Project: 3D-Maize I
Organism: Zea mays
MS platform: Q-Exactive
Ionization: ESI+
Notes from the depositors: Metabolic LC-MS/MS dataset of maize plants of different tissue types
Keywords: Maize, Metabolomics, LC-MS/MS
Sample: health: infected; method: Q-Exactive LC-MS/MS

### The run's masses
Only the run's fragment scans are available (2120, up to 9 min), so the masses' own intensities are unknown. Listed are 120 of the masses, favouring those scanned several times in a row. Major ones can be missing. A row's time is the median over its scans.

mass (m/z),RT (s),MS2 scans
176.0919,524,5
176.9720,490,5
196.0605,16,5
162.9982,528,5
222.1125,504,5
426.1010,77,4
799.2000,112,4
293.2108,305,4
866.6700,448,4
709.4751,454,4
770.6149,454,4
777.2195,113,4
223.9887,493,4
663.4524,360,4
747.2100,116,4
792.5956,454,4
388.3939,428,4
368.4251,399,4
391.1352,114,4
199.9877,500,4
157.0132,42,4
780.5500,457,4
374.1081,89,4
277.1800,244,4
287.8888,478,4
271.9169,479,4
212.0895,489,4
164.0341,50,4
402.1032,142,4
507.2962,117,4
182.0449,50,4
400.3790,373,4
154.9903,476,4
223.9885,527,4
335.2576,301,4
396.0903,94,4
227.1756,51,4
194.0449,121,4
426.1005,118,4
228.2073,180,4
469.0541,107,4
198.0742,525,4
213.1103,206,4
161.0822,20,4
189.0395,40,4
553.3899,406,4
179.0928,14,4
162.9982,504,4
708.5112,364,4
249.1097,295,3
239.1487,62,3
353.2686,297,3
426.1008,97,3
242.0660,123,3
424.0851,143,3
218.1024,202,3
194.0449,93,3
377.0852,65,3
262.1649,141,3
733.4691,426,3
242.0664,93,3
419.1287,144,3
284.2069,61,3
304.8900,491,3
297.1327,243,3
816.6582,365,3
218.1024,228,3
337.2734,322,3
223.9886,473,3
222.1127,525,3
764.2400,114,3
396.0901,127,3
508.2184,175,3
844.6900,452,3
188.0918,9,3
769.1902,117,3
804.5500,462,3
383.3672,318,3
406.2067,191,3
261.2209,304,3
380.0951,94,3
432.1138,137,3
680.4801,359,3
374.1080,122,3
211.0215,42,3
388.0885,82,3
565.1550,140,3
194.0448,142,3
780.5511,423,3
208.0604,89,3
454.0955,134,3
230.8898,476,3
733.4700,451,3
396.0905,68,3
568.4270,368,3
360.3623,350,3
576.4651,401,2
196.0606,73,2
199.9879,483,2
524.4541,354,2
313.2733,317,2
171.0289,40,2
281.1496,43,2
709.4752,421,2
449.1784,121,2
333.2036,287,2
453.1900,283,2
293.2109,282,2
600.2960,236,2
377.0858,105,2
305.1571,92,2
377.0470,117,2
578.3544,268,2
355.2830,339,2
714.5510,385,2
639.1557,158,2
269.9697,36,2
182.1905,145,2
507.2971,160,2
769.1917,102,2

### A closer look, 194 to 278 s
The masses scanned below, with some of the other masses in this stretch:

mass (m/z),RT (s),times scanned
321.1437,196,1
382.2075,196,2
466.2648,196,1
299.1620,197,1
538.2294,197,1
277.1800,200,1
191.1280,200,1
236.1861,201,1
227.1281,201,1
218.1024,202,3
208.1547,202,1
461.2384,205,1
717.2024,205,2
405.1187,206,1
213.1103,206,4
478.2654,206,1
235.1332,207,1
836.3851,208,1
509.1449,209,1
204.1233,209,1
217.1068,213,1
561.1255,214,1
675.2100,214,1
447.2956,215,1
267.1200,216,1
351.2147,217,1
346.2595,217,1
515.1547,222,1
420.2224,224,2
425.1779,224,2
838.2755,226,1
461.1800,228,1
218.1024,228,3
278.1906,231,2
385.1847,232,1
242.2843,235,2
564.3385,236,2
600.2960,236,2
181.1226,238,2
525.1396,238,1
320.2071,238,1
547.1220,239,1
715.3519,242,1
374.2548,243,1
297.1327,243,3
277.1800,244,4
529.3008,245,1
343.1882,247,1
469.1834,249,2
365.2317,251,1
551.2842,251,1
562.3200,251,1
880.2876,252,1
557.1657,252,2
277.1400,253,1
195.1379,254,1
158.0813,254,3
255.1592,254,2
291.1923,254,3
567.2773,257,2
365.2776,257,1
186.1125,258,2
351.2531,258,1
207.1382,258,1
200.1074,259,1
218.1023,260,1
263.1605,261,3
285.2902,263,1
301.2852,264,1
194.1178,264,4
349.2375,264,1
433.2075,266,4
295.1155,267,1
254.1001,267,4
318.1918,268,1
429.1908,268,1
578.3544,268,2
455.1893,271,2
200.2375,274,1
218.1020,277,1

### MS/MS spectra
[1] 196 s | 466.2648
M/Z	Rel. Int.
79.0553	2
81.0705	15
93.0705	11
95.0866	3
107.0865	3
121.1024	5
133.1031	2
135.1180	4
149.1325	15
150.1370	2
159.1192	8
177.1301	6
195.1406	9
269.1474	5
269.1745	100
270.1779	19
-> By mass alone: 149.1325 C11H17+, 93.0705 C7H9+, 81.0705 C6H9+.

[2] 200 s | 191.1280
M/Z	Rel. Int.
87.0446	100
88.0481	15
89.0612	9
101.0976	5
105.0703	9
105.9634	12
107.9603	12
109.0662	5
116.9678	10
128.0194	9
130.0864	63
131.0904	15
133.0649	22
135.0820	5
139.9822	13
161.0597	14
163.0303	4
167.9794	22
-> C9H19O4+; most likely C9H18O4 as [M+H]+. No structure assigned. Much of the strong signal is not assigned to this ion.

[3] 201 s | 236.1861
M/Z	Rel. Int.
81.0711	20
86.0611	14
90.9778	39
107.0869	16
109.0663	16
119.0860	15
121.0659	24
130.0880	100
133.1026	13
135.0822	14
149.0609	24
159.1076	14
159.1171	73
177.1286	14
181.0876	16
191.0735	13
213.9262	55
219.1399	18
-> Unassigned.

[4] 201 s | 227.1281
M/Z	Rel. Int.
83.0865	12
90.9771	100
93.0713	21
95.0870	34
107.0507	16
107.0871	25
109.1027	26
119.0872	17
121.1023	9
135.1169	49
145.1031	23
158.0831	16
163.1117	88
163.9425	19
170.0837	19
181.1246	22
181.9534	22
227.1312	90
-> Losses from the precursor: CH2O2 + H2O to 163.1117, C5H8O4 to 95.0870. By mass alone: 135.1169 C10H15+.

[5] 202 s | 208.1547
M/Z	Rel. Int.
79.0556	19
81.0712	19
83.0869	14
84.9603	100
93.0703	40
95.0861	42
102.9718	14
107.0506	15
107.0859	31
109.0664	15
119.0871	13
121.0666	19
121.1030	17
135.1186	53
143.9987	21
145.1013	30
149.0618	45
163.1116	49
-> Comes out with scan 2, and the two masses fit one molecule, C9H18O4, as [M+H]+ there and [M+NH4]+ here. That would make the ion C9H22NO4+.

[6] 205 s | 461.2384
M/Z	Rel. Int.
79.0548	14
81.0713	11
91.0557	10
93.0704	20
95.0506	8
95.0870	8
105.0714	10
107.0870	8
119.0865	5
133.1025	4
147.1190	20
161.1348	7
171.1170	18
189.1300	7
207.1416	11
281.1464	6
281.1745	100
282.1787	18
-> Tentative composition C22H37O10+. This ion alone may not settle the call. Confidence 0.84.
Peak formulas, by exact mass: 79.0548 C6H7+; 93.0704 C7H9+; 119.0865 C9H11+; 171.1170 C13H15+; 281.1745 C16H25O4+

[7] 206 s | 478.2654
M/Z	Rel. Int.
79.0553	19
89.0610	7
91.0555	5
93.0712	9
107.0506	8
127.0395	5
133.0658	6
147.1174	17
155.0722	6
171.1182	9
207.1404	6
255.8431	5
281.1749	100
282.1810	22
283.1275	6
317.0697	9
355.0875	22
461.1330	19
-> C22H40NO10+; most likely C22H36O10 as [M+NH4]+. No structure assigned. This scan alone may not settle the call. Confidence 0.91.
Peak formulas, by exact mass: 79.0553 C6H7+; 127.0395 C6H7O3+; 133.0658 C9H9O+; 147.1174 C11H15+; 171.1182 C13H15+; 281.1749 C16H25O4+

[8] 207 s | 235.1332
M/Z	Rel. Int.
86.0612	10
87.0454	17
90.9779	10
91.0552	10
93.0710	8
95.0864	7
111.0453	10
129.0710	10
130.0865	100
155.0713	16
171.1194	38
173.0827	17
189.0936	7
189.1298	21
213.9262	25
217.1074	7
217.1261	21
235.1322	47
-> By mass alone: 95.0864 C7H11+.

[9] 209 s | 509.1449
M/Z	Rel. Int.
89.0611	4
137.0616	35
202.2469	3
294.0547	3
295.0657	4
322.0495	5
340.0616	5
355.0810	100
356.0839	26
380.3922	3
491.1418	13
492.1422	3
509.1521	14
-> C27H25O10+; most likely C27H24O10 as [M+H]+. No structure assigned. Confidence 0.86.
Candidates for C27H24O10 [M+H]+, with the chance of each: 0.15 COc1cc(C2c3c(cc(OC)c(O)c3OC)-c3oc4cc(O)cc(O)c4c(=O)c3C2CO)ccc1O; 0.85 none of these
Peak formulas, by exact mass: 295.0657 C10H15O10+; 355.0810 C19H15O7+

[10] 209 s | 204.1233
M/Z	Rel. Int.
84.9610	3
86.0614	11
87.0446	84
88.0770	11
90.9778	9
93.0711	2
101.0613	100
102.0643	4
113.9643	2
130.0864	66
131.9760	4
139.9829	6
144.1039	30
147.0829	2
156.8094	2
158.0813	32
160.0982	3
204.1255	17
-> Composition C9H18NO4+; not identified further. Confidence 0.97. Likely class: Carboxylic acids and derivatives. This scan alone may not settle the call.
Peak formulas, by exact mass: 87.0446 C4H7O2+; 130.0864 C6H12NO2+; 158.0813 C7H12NO3+; 204.1255 C9H18NO4+ precursor

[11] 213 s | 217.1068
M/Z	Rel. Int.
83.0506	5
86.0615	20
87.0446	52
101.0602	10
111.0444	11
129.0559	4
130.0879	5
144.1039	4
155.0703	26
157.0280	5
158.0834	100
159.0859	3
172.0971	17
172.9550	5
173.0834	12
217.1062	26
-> Tentative composition C9H14N4NaO+. This spectrum alone may not be enough to confirm it. Much of the strong signal is not assigned to this ion.

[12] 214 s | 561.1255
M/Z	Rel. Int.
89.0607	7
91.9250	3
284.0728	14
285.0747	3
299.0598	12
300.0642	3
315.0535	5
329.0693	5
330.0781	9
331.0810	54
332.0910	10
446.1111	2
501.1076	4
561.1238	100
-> Ranked ion formulas (unconfirmed): C23H29O14S+ 0.16.

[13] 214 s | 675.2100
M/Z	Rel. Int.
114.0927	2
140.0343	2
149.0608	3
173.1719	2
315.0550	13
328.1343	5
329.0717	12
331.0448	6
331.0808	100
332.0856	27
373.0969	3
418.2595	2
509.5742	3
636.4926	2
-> Tentative composition C36H35O13+. Confidence 0.51.
Peak formulas, by exact mass: 329.0717 C10H17O12+; 331.0448 C16H11O8+; 331.0808 C17H15O7+

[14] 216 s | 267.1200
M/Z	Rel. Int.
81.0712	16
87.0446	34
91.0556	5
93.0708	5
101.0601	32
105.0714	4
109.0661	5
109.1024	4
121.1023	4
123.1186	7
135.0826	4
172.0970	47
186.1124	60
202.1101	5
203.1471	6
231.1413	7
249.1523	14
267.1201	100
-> By mass alone: 101.0601 C5H9O2+, 93.0708 C7H9+, 87.0446 C4H7O2+.

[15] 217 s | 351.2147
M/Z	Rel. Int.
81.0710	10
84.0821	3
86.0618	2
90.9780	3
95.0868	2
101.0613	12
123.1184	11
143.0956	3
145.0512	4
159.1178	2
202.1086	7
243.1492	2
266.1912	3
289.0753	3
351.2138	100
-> By mass alone: 159.1178 C12H15+, 145.0512 C7H5N4+.

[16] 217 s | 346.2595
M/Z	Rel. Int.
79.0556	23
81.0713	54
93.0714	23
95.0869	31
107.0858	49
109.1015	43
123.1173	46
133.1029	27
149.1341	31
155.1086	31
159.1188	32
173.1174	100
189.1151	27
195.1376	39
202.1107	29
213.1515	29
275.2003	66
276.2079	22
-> Composition C18H36NO5+; not identified further. This scan alone may not settle the call.

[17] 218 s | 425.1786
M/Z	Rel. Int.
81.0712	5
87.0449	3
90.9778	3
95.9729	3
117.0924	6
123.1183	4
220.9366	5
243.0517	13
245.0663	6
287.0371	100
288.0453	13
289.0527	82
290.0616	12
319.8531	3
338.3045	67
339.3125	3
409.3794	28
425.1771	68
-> Tentative composition C19H30NaO9+. Confidence 0.51.
Peak formulas, by exact mass: 245.0663 C10H13O7+; 287.0371 C9H12NaO9+; 289.0527 C9H14NaO9+; 425.1771 C19H30NaO9+ precursor

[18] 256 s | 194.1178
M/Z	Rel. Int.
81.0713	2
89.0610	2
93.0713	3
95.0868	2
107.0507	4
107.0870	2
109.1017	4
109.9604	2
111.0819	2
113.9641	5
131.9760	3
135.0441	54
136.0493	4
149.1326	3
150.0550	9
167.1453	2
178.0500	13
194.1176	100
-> C11H16NO2+; most likely C11H15NO2 as [M+H]+. No structure assigned. Confidence 0.71.
Peak formulas, by exact mass: 109.1017 C8H13+; 135.0441 C8H7O2+; 150.0550 C8H8NO2+; 194.1176 C11H16NO2+ precursor

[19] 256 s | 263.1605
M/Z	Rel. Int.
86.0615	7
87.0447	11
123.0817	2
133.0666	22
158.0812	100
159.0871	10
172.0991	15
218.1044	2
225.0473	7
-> Tentative composition C11H23N2O5+. This scan alone may not settle the call. Confidence 0.77.
Peak formulas, by exact mass: 87.0447 C4H7O2+; 158.0812 C7H12NO3+; 172.0991 C11H12N2+•

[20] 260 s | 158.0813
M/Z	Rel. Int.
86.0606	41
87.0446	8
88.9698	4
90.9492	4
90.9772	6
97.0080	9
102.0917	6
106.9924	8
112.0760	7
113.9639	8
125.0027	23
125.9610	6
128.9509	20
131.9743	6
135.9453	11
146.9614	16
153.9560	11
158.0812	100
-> Composition C7H12NO3+; not identified further. This ion alone may not settle the call.

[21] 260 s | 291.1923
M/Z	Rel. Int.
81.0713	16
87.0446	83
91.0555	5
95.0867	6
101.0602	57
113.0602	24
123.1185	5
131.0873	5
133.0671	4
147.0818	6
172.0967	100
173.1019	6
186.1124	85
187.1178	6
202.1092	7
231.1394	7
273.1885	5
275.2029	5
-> By mass alone: 113.0602 C6H9O2+, 101.0602 C5H9O2+, 87.0446 C4H7O2+.

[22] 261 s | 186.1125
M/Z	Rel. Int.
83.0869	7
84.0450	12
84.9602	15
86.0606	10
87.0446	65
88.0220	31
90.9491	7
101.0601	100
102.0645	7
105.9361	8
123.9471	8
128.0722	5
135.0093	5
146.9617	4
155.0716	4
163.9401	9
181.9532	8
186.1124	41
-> Tentative composition C9H16NO3+. Confidence 0.78.
Peak formulas, by exact mass: 84.0450 C4H6NO+; 86.0606 C4H8NO+; 87.0446 C4H7O2+; 101.0601 C5H9O2+; 155.0716 C8H11O3+; 186.1124 C9H16NO3+ precursor

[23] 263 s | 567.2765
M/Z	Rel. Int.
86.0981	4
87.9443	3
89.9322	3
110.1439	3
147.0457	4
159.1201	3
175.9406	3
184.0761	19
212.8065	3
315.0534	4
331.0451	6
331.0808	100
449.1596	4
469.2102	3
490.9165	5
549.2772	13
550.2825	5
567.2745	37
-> Tentative composition C27H44NaO11+. This scan alone may not settle the call. Much of the strong signal is not assigned to this ion.

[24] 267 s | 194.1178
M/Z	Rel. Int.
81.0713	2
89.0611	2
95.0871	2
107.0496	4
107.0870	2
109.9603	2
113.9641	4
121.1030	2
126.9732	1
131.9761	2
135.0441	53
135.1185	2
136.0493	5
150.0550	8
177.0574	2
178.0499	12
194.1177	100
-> C11H16NO2+; most likely C11H15NO2 as [M+H]+. No structure assigned. Confidence 0.72.
Peak formulas, by exact mass: 107.0496 C7H7O+; 135.0441 C8H7O2+; 150.0550 C8H8NO2+; 194.1177 C11H16NO2+ precursor

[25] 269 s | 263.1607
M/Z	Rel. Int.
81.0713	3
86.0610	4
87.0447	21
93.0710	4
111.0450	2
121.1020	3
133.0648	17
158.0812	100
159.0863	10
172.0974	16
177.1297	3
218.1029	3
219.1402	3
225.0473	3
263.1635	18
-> Tentative composition C11H23N2O5+. This scan alone may not settle the call. Confidence 0.76.
Peak formulas, by exact mass: 87.0447 C4H7O2+; 133.0648 C9H9O+; 158.0812 C7H12NO3+; 172.0974 C8H14NO3+; 263.1635 C11H23N2O5+ precursor

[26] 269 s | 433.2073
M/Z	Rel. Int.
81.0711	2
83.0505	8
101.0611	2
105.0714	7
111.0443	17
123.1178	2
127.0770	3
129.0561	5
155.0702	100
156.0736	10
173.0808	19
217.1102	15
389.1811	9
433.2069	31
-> [M+H]+ of C20H32O10; a weak lead is 1,4,7,14,17,20-hexaoxacyclohexacosane-8,13,21,26-tetrone, O=C1CCCCC(=O)OCCOCCOC(=O)CCCCC(=O)OCCOCCO1 or something close to it. Confidence 0.50. Likely class: Carboxylic acids and derivatives. This scan alone may not settle the call.
Candidates for C20H32O10 [M+H]+, with the chance of each: 0.30 1,4,7,14,17,20-hexaoxacyclohexacosane-8,13,21,26-tetrone, O=C1CCCCC(=O)OCCOCCOC(=O)CCCCC(=O)OCCOCCO1; 0.70 none of these
Peak formulas, by exact mass: 111.0443 C6H7O2+; 155.0702 C8H11O3+; 173.0808 C8H13O4+; 389.1811 C18H29O9+; 433.2069 C20H33O10+ precursor

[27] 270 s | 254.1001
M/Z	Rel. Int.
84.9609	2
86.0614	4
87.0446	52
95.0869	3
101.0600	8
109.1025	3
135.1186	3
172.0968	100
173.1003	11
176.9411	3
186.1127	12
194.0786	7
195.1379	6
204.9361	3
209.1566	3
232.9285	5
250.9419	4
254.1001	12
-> Tentatively 2-[acetyl(2-acetyloxyethyl)amino]ethyl acetate, CC(=O)OCCN(CCOC(C)=O)C(C)=O (C10H17NO5, [M+Na]+). Confidence 0.63. Likely class: Carboxylic acids and derivatives.
Candidates for C10H17NO5 [M+Na]+, with the chance of each: 0.63 2-[acetyl(2-acetyloxyethyl)amino]ethyl acetate, CC(=O)OCCN(CCOC(C)=O)C(C)=O; 0.37 none of these
Peak formulas, by exact mass: 87.0446 C4H7O2+; 101.0600 C5H9O2+; 172.0968 C8H14NO3+; 186.1127 C9H16NO3+; 194.0786 C8H13NNaO3+; 254.1001 C10H17NNaO5+ precursor

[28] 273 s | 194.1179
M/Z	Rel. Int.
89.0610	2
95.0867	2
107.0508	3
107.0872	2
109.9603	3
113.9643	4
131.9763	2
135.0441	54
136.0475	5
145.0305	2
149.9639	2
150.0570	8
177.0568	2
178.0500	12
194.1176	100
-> Composition C11H16NO2+; not identified further. This scan alone may not settle the call. Confidence 0.98.
Peak formulas, by exact mass: 135.0441 C8H7O2+; 194.1176 C11H16NO2+ precursor

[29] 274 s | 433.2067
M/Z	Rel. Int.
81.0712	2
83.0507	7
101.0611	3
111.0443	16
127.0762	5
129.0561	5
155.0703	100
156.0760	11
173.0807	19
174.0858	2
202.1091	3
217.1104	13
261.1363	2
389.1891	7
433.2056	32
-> Tentative composition C20H33O10+. This ion alone may not settle the call. Confidence 0.75.
Peak formulas, by exact mass: 111.0443 C6H7O2+; 127.0762 C7H11O2+; 155.0703 C8H11O3+; 173.0807 C8H13O4+; 433.2056 C20H33O10+ precursor

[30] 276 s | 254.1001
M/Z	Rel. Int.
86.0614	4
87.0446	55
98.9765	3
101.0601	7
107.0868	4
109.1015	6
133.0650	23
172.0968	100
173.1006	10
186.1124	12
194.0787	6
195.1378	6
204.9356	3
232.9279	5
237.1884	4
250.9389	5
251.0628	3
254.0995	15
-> Tentatively 2-[acetyl(2-acetyloxyethyl)amino]ethyl acetate, CC(=O)OCCN(CCOC(C)=O)C(C)=O (C10H17NO5, [M+Na]+). Confidence 0.62.
Candidates for C10H17NO5 [M+Na]+, with the chance of each: 0.62 2-[acetyl(2-acetyloxyethyl)amino]ethyl acetate, CC(=O)OCCN(CCOC(C)=O)C(C)=O; 0.38 none of these
Peak formulas, by exact mass: 87.0446 C4H7O2+; 101.0601 C5H9O2+; 109.1015 C8H13+; 133.0650 C9H9O+; 172.0968 C8H14NO3+; 186.1124 C9H16NO3+; 194.0787 C8H13NNaO3+; 254.0995 C10H17NNaO5+ precursor

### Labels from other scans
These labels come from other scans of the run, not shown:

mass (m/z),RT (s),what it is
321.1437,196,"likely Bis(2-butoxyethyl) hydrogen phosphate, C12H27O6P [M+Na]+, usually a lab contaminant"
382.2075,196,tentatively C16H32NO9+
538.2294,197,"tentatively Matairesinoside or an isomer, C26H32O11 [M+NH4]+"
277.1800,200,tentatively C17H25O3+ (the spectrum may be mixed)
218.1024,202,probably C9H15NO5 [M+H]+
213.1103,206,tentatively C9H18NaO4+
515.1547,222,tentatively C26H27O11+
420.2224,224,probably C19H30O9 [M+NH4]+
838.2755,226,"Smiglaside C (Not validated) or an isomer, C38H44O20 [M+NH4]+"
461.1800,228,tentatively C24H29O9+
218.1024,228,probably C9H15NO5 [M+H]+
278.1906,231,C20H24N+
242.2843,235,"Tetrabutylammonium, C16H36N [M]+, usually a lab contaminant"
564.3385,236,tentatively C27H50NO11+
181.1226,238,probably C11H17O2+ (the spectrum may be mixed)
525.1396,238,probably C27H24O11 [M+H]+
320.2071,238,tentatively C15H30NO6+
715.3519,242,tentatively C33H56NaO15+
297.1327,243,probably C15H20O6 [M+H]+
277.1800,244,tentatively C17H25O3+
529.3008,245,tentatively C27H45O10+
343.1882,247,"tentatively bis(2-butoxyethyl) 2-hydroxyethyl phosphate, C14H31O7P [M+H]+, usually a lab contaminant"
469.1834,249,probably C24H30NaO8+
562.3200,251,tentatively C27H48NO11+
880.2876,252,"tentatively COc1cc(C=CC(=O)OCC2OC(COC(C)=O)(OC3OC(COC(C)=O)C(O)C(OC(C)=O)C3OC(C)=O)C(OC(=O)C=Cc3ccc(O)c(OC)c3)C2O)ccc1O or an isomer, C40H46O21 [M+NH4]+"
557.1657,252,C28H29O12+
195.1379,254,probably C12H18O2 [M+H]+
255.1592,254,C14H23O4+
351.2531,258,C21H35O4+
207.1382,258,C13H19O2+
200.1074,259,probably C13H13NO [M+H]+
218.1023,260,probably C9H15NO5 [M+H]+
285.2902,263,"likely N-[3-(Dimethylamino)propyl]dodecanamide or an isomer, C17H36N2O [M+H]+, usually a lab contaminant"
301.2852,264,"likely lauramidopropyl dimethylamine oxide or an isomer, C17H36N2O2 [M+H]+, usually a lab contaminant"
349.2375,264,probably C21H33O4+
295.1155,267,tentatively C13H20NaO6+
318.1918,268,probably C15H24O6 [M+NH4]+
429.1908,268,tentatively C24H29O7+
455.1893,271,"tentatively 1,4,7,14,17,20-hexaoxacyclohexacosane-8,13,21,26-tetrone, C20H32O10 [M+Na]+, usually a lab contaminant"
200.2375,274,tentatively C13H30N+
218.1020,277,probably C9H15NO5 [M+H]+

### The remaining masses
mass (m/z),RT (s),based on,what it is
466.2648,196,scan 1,unknown
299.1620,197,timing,"probably [M+H]+ of the molecule that gives 321.1437 (likely Bis(2-butoxyethyl) hydrogen phosphate), usually a lab contaminant"
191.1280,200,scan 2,probably C9H18O4 [M+H]+ (the spectrum may be mixed)
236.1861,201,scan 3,unknown
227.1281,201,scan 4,unknown
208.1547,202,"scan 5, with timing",probably [M+NH4]+ of the molecule that gives 191.1280 (C9H18O4)
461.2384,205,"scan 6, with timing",probably [M+H]+ of the molecule that gives 478.2654 (C22H36O10)
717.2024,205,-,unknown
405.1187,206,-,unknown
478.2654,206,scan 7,probably C22H36O10 [M+NH4]+
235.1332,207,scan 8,unknown
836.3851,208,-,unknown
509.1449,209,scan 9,probably C27H24O10 [M+H]+
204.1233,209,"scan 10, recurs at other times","probably C9H18NO4+ (perhaps background, or a peak's tail)"
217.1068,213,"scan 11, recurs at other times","tentatively C9H14N4NaO+ (the spectrum may be mixed) (perhaps background, or a peak's tail)"
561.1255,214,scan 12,unknown
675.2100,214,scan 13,tentatively C36H35O13+
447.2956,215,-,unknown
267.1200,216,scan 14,unknown
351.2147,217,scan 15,unknown
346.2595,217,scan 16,probably C18H36NO5+
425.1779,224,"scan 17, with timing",probably [M+Na]+ of the molecule that gives 420.2224 (C19H30O9)
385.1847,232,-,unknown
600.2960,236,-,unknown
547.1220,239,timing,probably [M+Na]+ of the molecule that gives 525.1396 (C27H24O11)
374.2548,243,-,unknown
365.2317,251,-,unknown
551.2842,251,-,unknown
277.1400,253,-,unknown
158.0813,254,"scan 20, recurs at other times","probably C7H12NO3+ (perhaps background, or a peak's tail)"
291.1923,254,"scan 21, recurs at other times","unknown (perhaps background, or a peak's tail)"
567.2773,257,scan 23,tentatively C27H44NaO11+ (the spectrum may be mixed)
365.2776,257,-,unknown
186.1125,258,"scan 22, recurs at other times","tentatively C9H16NO3+ (perhaps background, or a peak's tail)"
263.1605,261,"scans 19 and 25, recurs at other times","tentatively C11H23N2O5+ (perhaps background, or a peak's tail)"
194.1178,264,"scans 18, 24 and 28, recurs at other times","probably C11H15NO2 [M+H]+ (perhaps background, or a peak's tail)"
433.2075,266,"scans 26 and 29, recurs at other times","tentatively 1,4,7,14,17,20-hexaoxacyclohexacosane-8,13,21,26-tetrone or an isomer, C20H32O10 [M+H]+, usually a lab contaminant (perhaps background, or a peak's tail)"
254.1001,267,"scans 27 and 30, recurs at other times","tentatively 2-[acetyl(2-acetyloxyethyl)amino]ethyl acetate, C10H17NO5 [M+Na]+, usually a lab contaminant (perhaps background, or a peak's tail)"
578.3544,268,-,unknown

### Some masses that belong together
- At 196 s, 2 masses probably come from one molecule, likely Bis(2-butoxyethyl) hydrogen phosphate (C12H27O6P), usually a lab contaminant: 321.1437 [M+Na]+ and 299.1620 [M+H]+.
- At 200 s, 2 masses probably come from one molecule, C9H18O4: 191.1280 [M+H]+ and 208.1547 [M+NH4]+.
- At 206 s, 2 masses probably come from one molecule, C22H36O10: 478.2654 [M+NH4]+ and 461.2384 [M+H]+.
- At 224 s, 2 masses probably come from one molecule, C19H30O9: 420.2224 [M+NH4]+ and 425.1779 [M+Na]+.
- At 238 s, 2 masses probably come from one molecule, C27H24O11: 525.1396 [M+H]+ and 547.1220 [M+Na]+.